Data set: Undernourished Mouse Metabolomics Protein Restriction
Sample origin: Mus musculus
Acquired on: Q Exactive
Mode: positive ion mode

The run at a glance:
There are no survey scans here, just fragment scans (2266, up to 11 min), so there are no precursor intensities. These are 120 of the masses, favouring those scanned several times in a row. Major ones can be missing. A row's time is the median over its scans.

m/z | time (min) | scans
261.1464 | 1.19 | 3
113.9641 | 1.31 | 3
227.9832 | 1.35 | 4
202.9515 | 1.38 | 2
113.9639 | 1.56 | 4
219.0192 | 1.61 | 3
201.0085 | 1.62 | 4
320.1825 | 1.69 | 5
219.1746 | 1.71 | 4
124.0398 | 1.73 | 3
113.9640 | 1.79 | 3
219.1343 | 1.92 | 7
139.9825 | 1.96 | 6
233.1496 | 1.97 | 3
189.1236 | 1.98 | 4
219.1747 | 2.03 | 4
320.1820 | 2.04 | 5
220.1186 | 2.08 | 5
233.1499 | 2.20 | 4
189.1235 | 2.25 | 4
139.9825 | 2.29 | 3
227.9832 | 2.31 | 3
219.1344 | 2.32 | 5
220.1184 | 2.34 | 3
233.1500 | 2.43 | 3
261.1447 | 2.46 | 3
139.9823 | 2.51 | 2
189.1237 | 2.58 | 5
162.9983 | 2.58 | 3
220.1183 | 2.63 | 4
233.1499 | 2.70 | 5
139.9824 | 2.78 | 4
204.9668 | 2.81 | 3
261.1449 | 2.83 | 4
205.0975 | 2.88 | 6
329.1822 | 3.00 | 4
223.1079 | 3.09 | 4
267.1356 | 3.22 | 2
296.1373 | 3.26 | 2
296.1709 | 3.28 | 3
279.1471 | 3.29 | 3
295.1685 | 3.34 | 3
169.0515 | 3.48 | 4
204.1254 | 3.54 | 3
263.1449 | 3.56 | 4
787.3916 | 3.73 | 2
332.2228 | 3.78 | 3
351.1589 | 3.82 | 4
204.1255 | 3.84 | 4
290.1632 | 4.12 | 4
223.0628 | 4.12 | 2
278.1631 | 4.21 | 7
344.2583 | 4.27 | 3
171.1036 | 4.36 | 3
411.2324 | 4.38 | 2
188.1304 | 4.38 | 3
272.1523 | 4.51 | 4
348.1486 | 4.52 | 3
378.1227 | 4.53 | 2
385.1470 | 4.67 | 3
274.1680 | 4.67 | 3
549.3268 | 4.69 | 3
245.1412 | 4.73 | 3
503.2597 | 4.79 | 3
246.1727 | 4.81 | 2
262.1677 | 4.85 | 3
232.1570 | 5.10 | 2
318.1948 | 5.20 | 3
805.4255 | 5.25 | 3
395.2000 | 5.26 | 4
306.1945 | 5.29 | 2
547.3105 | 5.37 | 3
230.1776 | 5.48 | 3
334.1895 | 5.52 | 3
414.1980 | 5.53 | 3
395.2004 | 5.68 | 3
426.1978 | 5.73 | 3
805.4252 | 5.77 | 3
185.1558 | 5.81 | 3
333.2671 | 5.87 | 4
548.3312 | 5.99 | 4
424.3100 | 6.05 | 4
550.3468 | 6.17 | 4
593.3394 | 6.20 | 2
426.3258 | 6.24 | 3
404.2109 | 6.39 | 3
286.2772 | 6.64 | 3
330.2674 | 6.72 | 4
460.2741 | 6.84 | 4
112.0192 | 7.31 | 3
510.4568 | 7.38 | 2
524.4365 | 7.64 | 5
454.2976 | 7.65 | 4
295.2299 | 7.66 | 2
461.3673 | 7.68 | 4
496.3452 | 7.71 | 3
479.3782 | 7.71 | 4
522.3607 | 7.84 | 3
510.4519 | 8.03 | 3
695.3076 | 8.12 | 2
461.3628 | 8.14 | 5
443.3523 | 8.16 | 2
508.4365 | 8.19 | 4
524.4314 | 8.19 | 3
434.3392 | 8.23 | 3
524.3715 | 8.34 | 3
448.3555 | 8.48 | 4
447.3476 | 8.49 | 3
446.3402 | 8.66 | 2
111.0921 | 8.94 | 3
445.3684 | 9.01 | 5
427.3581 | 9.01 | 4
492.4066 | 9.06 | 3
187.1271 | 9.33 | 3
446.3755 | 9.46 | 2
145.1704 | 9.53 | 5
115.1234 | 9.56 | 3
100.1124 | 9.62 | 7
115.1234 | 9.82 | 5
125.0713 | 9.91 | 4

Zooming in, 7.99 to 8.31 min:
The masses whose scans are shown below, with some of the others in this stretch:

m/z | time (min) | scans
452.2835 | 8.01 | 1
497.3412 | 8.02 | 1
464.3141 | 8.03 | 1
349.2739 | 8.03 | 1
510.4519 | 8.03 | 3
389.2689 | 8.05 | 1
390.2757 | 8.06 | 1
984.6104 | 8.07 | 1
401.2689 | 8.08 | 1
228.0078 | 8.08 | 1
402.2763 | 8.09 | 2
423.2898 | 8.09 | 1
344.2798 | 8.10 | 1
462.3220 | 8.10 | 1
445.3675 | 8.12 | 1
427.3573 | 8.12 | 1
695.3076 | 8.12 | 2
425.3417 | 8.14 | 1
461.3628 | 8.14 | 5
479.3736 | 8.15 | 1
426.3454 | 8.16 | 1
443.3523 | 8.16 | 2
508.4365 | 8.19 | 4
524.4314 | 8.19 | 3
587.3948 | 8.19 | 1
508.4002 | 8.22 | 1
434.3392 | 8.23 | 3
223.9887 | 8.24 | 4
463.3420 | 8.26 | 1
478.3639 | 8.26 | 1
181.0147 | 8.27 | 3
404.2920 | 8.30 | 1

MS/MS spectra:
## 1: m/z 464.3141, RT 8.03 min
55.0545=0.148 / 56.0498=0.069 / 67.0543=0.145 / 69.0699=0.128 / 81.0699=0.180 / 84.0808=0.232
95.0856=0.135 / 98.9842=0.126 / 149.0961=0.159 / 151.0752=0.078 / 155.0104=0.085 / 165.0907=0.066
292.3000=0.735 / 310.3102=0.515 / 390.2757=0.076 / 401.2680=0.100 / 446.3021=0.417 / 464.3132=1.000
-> C23H46NO6P, [M+H]+: LPE O-18:2 or an isomer (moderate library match).
Peak assignments:
- 464.3132 C23H47NO6P+ precursor
- 446.3021 C23H45NO5P+
- 390.2757 C20H41NO4P+
- 310.3102 C20H40NO+
- 292.3000 C20H38N+
- 155.0104 C3H8O5P+
- 98.9842 H4O4P+
- 95.0856 C7H11+
- 84.0808 C5H10N+
- 81.0699 C6H9+

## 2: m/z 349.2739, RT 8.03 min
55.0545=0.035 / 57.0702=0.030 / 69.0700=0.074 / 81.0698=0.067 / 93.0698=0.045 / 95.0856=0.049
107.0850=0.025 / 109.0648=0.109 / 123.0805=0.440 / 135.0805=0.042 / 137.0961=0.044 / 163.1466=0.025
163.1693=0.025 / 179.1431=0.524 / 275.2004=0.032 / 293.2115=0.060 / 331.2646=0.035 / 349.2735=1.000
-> Composition C22H37O3+; not identified further. Class: Fatty Acyls.
Peak assignments:
- 349.2735 C22H37O3+ precursor
- 331.2646 C22H35O2+
- 293.2115 C18H29O3+
- 275.2004 C18H27O2+
- 179.1431 C12H19O+
- 137.0961 C9H13O+
- 135.0805 C9H11O+
- 123.0805 C8H11O+
- 109.0648 C7H9O+
- 107.0850 C8H11+
- 95.0856 C7H11+
- 93.0698 C7H9+
- 81.0698 C6H9+
- 69.0700 C5H9+
- 57.0702 C4H9+
- 55.0545 C4H7+

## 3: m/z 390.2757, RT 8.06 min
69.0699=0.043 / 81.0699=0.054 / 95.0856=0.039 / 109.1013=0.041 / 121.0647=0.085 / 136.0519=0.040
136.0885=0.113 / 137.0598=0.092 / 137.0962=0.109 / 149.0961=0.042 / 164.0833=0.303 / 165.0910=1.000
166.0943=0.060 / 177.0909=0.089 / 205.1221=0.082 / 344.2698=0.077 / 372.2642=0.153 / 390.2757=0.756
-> Ion formula probably C24H37O4+. What was isolated is the M+1 isotope of that ion.

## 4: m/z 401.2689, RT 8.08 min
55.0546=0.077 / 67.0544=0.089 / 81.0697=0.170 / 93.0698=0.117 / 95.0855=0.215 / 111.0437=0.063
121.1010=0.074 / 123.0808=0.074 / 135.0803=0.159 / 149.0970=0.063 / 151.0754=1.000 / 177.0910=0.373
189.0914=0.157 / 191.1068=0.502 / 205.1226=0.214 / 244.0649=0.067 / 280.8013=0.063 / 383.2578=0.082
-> [M+H]+ of C25H36O4; best candidate, uncertain: 11'-carboxy-gamma-tocotrienol, CC(=CCCC1(C)CCc2cc(O)c(C)c(C)c2O1)CCC=C(C)CCC(=O)O.
Peak assignments:
- 383.2578 C25H35O3+
- 205.1226 C13H17O2+
- 191.1068 C12H15O2+
- 189.0914 C12H13O2+
- 177.0910 C11H13O2+
- 151.0754 C9H11O2+
- 149.0970 C10H13O+
- 135.0803 C9H11O+
- 123.0808 C8H11O+
- 121.1010 C9H13+
- 111.0437 C6H7O2+
- 95.0855 C7H11+
- 93.0698 C7H9+
- 81.0697 C6H9+
- 67.0544 C5H7+
- 55.0546 C4H7+
Chance of each structure for C25H36O4 [M+H]+:
- 11'-carboxy-gamma-tocotrienol, CC(=CCCC1(C)CCc2cc(O)c(C)c(C)c2O1)CCC=C(C)CCC(=O)O 55%
- not listed 45%

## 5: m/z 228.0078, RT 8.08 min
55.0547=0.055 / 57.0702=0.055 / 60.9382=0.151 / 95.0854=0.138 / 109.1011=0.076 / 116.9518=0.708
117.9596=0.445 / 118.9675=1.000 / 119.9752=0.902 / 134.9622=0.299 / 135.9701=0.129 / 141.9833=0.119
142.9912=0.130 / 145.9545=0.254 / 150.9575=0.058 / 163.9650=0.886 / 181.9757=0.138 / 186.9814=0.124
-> Reads as inorganic or metal-containing ion.

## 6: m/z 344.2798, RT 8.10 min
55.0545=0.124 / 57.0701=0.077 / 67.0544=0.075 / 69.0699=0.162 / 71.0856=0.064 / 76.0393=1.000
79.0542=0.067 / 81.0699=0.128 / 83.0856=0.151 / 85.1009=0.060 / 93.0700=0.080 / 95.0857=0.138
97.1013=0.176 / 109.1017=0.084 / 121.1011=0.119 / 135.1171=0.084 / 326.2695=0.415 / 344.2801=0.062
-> Composition C19H38NO4+; not identified further. Class: Carboxylic acids and derivatives.
Peak assignments:
- 344.2801 C19H38NO4+ precursor
- 326.2695 C19H36NO3+
- 135.1171 C10H15+
- 121.1011 C9H13+
- 109.1017 C8H13+
- 97.1013 C7H13+
- 95.0857 C7H11+
- 93.0700 C7H9+
- 85.1009 C6H13+
- 83.0856 C6H11+
- 81.0699 C6H9+
- 79.0542 C6H7+
- 76.0393 C2H6NO2+
- 71.0856 C5H11+
- 69.0699 C5H9+
- 67.0544 C5H7+
- 57.0701 C4H9+
- 55.0545 C4H7+

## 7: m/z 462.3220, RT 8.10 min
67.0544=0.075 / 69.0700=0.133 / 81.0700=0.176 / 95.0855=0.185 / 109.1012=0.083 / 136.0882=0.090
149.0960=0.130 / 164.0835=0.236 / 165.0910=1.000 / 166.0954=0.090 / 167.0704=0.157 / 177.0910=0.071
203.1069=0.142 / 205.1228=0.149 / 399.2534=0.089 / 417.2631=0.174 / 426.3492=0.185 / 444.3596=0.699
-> Ion formula probably C27H44NO5+.
Peak assignments:
- 417.2631 C25H37O5+
- 399.2534 C25H35O4+
- 205.1228 C13H17O2+
- 203.1069 C13H15O2+
- 177.0910 C11H13O2+
- 167.0704 C9H11O3+
- 165.0910 C10H13O2+
- 149.0960 C10H13O+
- 109.1012 C8H13+
- 95.0855 C7H11+
- 81.0700 C6H9+
- 69.0700 C5H9+
- 67.0544 C5H7+

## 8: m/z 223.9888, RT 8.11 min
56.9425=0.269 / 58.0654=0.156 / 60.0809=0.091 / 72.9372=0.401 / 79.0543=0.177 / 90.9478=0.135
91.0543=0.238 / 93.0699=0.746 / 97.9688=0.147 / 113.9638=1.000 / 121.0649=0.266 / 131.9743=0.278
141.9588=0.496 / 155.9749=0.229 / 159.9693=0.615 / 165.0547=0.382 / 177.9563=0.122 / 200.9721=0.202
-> Reads as inorganic or metal-containing ion.

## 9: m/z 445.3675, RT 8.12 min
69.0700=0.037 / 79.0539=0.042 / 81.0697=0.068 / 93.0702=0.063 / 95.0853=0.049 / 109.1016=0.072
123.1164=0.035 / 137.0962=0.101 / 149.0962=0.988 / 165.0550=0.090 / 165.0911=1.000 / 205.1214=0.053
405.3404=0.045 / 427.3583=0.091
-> Composition C29H49O3+; not identified further. Class: Prenol lipids. Possibly formed in the source.
Peak assignments:
- 427.3583 C29H47O2+
- 405.3404 C26H45O3+
- 205.1214 C13H17O2+
- 165.0911 C10H13O2+
- 165.0550 C9H9O3+
- 149.0962 C10H13O+
- 137.0962 C9H13O+
- 109.1016 C8H13+
- 95.0853 C7H11+
- 93.0702 C7H9+
- 81.0697 C6H9+
- 79.0539 C6H7+

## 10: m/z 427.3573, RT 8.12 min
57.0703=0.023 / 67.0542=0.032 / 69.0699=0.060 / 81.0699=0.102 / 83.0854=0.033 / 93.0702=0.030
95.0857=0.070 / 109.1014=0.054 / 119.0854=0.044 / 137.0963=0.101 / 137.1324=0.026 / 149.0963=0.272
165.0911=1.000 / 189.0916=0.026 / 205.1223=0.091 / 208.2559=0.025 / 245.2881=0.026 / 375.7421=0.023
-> Composition C29H47O2+; not identified further. Class: Prenol lipids. Possibly formed in the source.
Peak assignments:
- 205.1223 C13H17O2+
- 165.0911 C10H13O2+
- 149.0963 C10H13O+
- 137.0963 C9H13O+
- 119.0854 C9H11+
- 109.1014 C8H13+
- 95.0857 C7H11+
- 81.0699 C6H9+
- 69.0699 C5H9+

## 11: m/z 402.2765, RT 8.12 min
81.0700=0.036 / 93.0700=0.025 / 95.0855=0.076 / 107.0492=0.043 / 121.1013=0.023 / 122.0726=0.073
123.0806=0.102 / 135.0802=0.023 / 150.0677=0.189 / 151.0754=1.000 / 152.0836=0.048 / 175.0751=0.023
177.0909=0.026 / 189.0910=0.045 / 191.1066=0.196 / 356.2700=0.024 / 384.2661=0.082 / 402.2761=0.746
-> Ion formula probably C25H37O4+. What was isolated is the M+1 isotope of that ion.

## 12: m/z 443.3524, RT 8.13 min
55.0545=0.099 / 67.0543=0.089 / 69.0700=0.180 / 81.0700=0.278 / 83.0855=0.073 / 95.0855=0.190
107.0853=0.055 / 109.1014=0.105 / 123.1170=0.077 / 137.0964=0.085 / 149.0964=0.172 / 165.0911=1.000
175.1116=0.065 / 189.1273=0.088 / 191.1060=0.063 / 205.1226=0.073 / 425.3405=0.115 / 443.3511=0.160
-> Composition C29H47O3+; not identified further. Class: Prenol lipids. This scan alone may not settle the call.
Peak assignments:
- 443.3511 C29H47O3+ precursor
- 425.3405 C29H45O2+
- 205.1226 C13H17O2+
- 191.1060 C12H15O2+
- 189.1273 C13H17O+
- 175.1116 C12H15O+
- 165.0911 C10H13O2+
- 149.0964 C10H13O+
- 137.0964 C9H13O+
- 123.1170 C9H15+
- 109.1014 C8H13+
- 107.0853 C8H11+
- 95.0855 C7H11+
- 83.0855 C6H11+
- 81.0700 C6H9+
- 69.0700 C5H9+
- 67.0543 C5H7+
- 55.0545 C4H7+

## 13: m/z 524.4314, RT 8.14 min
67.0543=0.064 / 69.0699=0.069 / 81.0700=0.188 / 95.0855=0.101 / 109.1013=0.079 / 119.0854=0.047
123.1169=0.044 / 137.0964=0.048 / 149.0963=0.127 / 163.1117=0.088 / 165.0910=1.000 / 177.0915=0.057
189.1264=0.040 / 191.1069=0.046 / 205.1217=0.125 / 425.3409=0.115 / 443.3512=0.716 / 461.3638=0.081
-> Ion C31H58NO5+, likely [M+NH4]+ of C31H54O5; structure open. Class: Prenol lipids.
Peak assignments:
- 461.3638 C29H49O4+
- 443.3512 C29H47O3+
- 425.3409 C29H45O2+
- 205.1217 C13H17O2+
- 191.1069 C12H15O2+
- 189.1264 C13H17O+
- 177.0915 C11H13O2+
- 165.0910 C10H13O2+
- 163.1117 C11H15O+
- 149.0963 C10H13O+
- 137.0964 C9H13O+
- 123.1169 C9H15+
- 119.0854 C9H11+
- 109.1013 C8H13+
- 95.0855 C7H11+
- 81.0700 C6H9+
- 69.0699 C5H9+
- 67.0543 C5H7+

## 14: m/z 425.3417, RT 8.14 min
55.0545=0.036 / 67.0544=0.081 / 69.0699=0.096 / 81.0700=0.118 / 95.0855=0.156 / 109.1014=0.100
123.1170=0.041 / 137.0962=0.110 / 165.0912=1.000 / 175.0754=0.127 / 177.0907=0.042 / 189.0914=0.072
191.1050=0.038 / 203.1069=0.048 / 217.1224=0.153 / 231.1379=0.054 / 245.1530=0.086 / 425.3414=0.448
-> [M+H]+ of C29H44O2; best candidate, uncertain: alpha-Tocotrienol, CC(C)=CCCC(C)=CCCC(C)=CCCC1(C)CCc2c(C)c(O)c(C)c(C)c2O1.
Peak assignments:
- 425.3414 C29H45O2+ precursor
- 245.1530 C16H21O2+
- 231.1379 C15H19O2+
- 217.1224 C14H17O2+
- 203.1069 C13H15O2+
- 189.0914 C12H13O2+
- 177.0907 C11H13O2+
- 175.0754 C11H11O2+
- 165.0912 C10H13O2+
- 137.0962 C9H13O+
- 123.1170 C9H15+
- 109.1014 C8H13+
- 95.0855 C7H11+
- 81.0700 C6H9+
- 69.0699 C5H9+
- 67.0544 C5H7+
Chance of each structure:
- alpha-Tocotrienol, CC(C)=CCCC(C)=CCCC(C)=CCCC1(C)CCc2c(C)c(O)c(C)c(C)c2O1 as [M+H]+ 50%
- C=C(CCC=C(C)CCC=C(C)CCC=C(C)C)CCc1c(C)c(O)c(C)c(C)c1O as [M+H]+ 10%
- 13'-carboxy-alpha-tocopherol, Cc1c(C)c2c(c(C)c1O)CCC(C)(CCCC(C)CCCC(C)CCCC(C)C(=O)O)O2 as [M+H-2H2O]+ 6%
- C=CC(=C(C)CCC=C(C)CCCC(C)C)C1(C)CCc2c(C)c(O)c(C)c(C)c2O1 as [M+H]+ 4%
- CC(C)=CCCC(C)=CCCC(C)=CCCC(C)(O)CCc1c(C)c(O)c(C)c(C)c1O as [M+H-H2O]+ 4%
- not listed 26%

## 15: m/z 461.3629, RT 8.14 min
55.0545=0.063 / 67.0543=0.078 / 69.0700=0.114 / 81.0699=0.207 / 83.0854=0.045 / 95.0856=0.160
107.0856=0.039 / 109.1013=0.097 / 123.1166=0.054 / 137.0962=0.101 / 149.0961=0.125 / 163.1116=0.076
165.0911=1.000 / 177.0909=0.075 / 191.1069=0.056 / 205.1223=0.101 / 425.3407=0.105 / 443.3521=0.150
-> Composition C29H49O4+; not identified further. This scan alone may not settle the call.
Peak assignments:
- 443.3521 C29H47O3+
- 425.3407 C29H45O2+
- 205.1223 C13H17O2+
- 191.1069 C12H15O2+
- 177.0909 C11H13O2+
- 165.0911 C10H13O2+
- 163.1116 C11H15O+
- 149.0961 C10H13O+
- 137.0962 C9H13O+
- 123.1166 C9H15+
- 109.1013 C8H13+
- 95.0856 C7H11+
- 83.0854 C6H11+
- 81.0699 C6H9+
- 69.0700 C5H9+
- 67.0543 C5H7+
- 55.0545 C4H7+
Chance of each structure for C29H48O4 [M+H]+:
- 13'-carboxy-alpha-tocopherol, Cc1c(C)c2c(c(C)c1O)CCC(C)(CCCC(C)CCCC(C)CCCC(C)C(=O)O)O2 24%
- not listed 76%

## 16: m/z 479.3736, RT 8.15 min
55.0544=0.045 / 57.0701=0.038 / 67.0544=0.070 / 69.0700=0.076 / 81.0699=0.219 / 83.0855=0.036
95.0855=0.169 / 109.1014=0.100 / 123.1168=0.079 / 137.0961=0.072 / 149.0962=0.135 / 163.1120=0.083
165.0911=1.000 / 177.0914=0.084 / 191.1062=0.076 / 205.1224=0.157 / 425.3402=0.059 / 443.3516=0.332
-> Ion C29H51O5+, likely [M+H]+ of C29H50O5; structure open. This scan alone may not settle the call.
Peak assignments:
- 443.3516 C29H47O3+
- 425.3402 C29H45O2+
- 205.1224 C13H17O2+
- 191.1062 C12H15O2+
- 177.0914 C11H13O2+
- 165.0911 C10H13O2+
- 163.1120 C11H15O+
- 149.0962 C10H13O+
- 137.0961 C9H13O+
- 123.1168 C9H15+
- 109.1014 C8H13+
- 95.0855 C7H11+
- 81.0699 C6H9+
- 69.0700 C5H9+
- 67.0544 C5H7+
- 55.0544 C4H7+
Chance of each structure for C29H50O5 [M+H]+:
- Cc1c(C)c2c(c(C)c1O)CCC(C)(CCCC(C)CCCC(C)(O)CCC(O)C(C)(C)O)O2 25%
- CCC(O)C(O)CCC(C)(O)CCCC(C)CCCC1(C)CCc2c(C)c(O)c(C)c(C)c2O1 5%
- Cc1c(C)c2c(c(C)c1O)CCC(C)(CCCC(CO)CCCC(CO)CCCC(C)CO)O2 4%
- not listed 66%

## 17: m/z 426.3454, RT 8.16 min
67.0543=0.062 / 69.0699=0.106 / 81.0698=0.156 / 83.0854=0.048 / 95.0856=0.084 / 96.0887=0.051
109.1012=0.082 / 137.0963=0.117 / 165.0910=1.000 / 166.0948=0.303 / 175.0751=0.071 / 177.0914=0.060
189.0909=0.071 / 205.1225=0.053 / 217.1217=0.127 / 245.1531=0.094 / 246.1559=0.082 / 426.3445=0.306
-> By mass alone: 69.0699 C5H9+. Formula: undetermined. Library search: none.

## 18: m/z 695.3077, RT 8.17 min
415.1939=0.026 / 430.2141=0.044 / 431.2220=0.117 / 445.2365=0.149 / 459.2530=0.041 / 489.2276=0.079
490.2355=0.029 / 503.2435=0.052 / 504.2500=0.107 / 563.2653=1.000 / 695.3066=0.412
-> Ion formula probably C39H43N4O8+.
Chance of each structure for C39H42N4O8 [M+H]+:
- C=Cc1c(C)c2cc3[nH]c(cc4nc(cc5nc(cc1[nH]2)C(C)=C5CCC(=O)OC1OC(CO)C(O)C1O)C(CCC(=O)O)=C4C)c(C)c3C=C 25%
- C=CC1=C(C)C2=CC3=NC(=CC4=NC(=CC5=NC(=CC1=N2)C(C)=C5CC)C(C)=C4CCC(=O)O)C(CCC(=O)OC1OCC(O)C(O)C1O)=C3C (in silico) 4%
- not listed 71%

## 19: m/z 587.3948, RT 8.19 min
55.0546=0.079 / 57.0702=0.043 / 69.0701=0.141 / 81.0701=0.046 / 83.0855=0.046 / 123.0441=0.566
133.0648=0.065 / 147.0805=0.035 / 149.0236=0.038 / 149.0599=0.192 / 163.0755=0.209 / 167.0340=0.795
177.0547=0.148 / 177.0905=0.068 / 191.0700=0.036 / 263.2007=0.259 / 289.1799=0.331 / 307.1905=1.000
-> [M+H]+ of C35H54O7; a weak lead is Integracin B, CCCC(O)CCCCCCCc1cc(O)cc(O)c1C(=O)OC(CCC)CCCCCCCc1cc(O)cc(O)c1 or something close to it.
Peak assignments:
- 307.1905 C18H27O4+
- 289.1799 C18H25O3+
- 263.2007 C17H27O2+
- 177.0905 C11H13O2+
- 177.0547 C10H9O3+
- 167.0340 C8H7O4+
- 163.0755 C10H11O2+
- 149.0599 C9H9O2+
- 133.0648 C9H9O+
- 123.0441 C7H7O2+
- 83.0855 C6H11+
- 81.0701 C6H9+
- 69.0701 C5H9+
- 57.0702 C4H9+
- 55.0546 C4H7+

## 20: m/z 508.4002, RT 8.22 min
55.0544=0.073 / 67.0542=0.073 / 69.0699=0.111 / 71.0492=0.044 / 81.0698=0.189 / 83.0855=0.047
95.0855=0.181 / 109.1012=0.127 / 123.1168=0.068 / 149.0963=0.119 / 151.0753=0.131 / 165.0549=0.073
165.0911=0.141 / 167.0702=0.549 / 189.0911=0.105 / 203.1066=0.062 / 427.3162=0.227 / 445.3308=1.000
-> Ion C30H54NO5+, likely [M+NH4]+ of C30H50O5; structure open. This scan alone may not settle the call.
Peak assignments:
- 445.3308 C28H45O4+
- 203.1066 C13H15O2+
- 189.0911 C12H13O2+
- 167.0702 C9H11O3+
- 165.0911 C10H13O2+
- 165.0549 C9H9O3+
- 151.0753 C9H11O2+
- 149.0963 C10H13O+
- 123.1168 C9H15+
- 109.1012 C8H13+
- 95.0855 C7H11+
- 83.0855 C6H11+
- 81.0698 C6H9+
- 71.0492 C4H7O+
- 69.0699 C5H9+
- 67.0542 C5H7+
- 55.0544 C4H7+

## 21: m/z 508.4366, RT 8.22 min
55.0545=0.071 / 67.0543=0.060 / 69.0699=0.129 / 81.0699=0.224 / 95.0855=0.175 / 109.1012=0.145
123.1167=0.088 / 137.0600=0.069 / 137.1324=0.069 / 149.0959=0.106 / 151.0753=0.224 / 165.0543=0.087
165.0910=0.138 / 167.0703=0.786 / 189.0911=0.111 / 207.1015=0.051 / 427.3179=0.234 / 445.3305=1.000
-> Ion C31H58NO4+, likely [M+NH4]+ of C31H54O4; structure open. Class: Prenol lipids. This scan alone may not settle the call.
Peak assignments:
- 207.1015 C12H15O3+
- 189.0911 C12H13O2+
- 167.0703 C9H11O3+
- 165.0910 C10H13O2+
- 165.0543 C9H9O3+
- 151.0753 C9H11O2+
- 149.0959 C10H13O+
- 137.1324 C10H17+
- 137.0600 C8H9O2+
- 123.1167 C9H15+
- 109.1012 C8H13+
- 95.0855 C7H11+
- 81.0699 C6H9+
- 69.0699 C5H9+
- 67.0543 C5H7+
- 55.0545 C4H7+

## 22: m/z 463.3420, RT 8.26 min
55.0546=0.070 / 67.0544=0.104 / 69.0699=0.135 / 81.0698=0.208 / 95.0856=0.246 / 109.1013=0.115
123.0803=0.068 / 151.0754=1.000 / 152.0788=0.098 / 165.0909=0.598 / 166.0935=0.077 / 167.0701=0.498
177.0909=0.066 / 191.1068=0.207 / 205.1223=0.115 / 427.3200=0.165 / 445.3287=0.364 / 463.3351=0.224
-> Composition C28H47O5+; not identified further.
Peak assignments:
- 445.3287 C28H45O4+
- 427.3200 C28H43O3+
- 205.1223 C13H17O2+
- 191.1068 C12H15O2+
- 177.0909 C11H13O2+
- 167.0701 C9H11O3+
- 165.0909 C10H13O2+
- 151.0754 C9H11O2+
- 123.0803 C8H11O+
- 109.1013 C8H13+
- 95.0856 C7H11+
- 81.0698 C6H9+
- 69.0699 C5H9+
- 67.0544 C5H7+
- 55.0546 C4H7+

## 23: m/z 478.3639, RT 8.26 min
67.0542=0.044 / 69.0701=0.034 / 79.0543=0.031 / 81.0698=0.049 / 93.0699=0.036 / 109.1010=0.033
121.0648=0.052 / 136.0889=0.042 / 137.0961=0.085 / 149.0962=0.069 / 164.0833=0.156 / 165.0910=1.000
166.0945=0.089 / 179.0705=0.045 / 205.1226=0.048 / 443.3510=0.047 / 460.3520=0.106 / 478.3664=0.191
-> Losses from the precursor: H2O to 460.3520. Formula candidates: C27H48N3O4+ 0.49. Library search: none.

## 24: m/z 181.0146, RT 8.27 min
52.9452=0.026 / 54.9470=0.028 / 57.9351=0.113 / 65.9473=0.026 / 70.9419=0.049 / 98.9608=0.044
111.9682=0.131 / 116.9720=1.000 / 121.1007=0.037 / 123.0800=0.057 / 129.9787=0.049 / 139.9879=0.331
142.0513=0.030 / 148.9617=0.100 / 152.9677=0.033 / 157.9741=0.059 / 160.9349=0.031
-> Reads as inorganic or metal-containing ion.

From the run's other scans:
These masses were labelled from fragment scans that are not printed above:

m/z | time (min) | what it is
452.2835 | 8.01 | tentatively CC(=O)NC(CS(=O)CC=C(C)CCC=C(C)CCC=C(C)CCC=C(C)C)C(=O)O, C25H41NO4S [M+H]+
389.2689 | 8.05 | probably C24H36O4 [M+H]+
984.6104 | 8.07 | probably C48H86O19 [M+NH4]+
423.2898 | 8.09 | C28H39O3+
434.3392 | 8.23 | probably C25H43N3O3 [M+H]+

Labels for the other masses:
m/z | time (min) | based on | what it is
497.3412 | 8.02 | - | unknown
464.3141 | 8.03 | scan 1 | tentatively LPE O-18:2 or an isomer, C23H46NO6P [M+H]+
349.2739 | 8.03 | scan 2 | C22H37O3+
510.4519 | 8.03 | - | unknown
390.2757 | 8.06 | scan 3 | perhaps an isotope peak of C24H37O4+
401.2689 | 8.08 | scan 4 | tentatively 11'-carboxy-gamma-tocotrienol, C25H36O4 [M+H]+
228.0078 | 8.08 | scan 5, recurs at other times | probably an inorganic or metal-containing ion (perhaps background, or a peak's tail)
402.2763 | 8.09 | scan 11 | perhaps an isotope peak of C25H37O4+
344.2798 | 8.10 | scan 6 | C19H38NO4+
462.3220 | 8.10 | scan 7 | tentatively C27H44NO5+
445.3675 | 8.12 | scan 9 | C29H49O3+
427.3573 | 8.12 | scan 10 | C29H47O2+
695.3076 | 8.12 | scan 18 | tentatively C39H43N4O8+
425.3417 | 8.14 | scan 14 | tentatively alpha-Tocotrienol, C29H44O2 [M+H]+
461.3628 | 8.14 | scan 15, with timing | probably [M+H-H2O]+ of the molecule that gives 479.3736 (C29H50O5)
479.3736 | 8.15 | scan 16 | probably C29H50O5 [M+H]+
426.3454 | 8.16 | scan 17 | unknown
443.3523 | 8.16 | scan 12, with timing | probably [M+H-2H2O]+ of the molecule that gives 479.3736 (C29H50O5)
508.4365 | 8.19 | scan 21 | probably C31H54O4 [M+NH4]+
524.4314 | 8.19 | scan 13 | probably C31H54O5 [M+NH4]+
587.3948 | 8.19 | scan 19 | tentatively Integracin B or an isomer, C35H54O7 [M+H]+
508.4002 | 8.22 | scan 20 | probably C30H50O5 [M+NH4]+
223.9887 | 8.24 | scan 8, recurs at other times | probably an inorganic or metal-containing ion (perhaps background, or a peak's tail)
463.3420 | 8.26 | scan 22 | C28H47O5+
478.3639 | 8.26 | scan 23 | unknown
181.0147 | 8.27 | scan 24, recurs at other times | probably an inorganic or metal-containing ion (perhaps background, or a peak's tail)
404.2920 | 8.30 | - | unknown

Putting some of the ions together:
- At 8.15 min, 3 masses probably come from one molecule, C29H50O5: 479.3736 [M+H]+, 461.3628 [M+H-H2O]+ and 443.3523 [M+H-2H2O]+.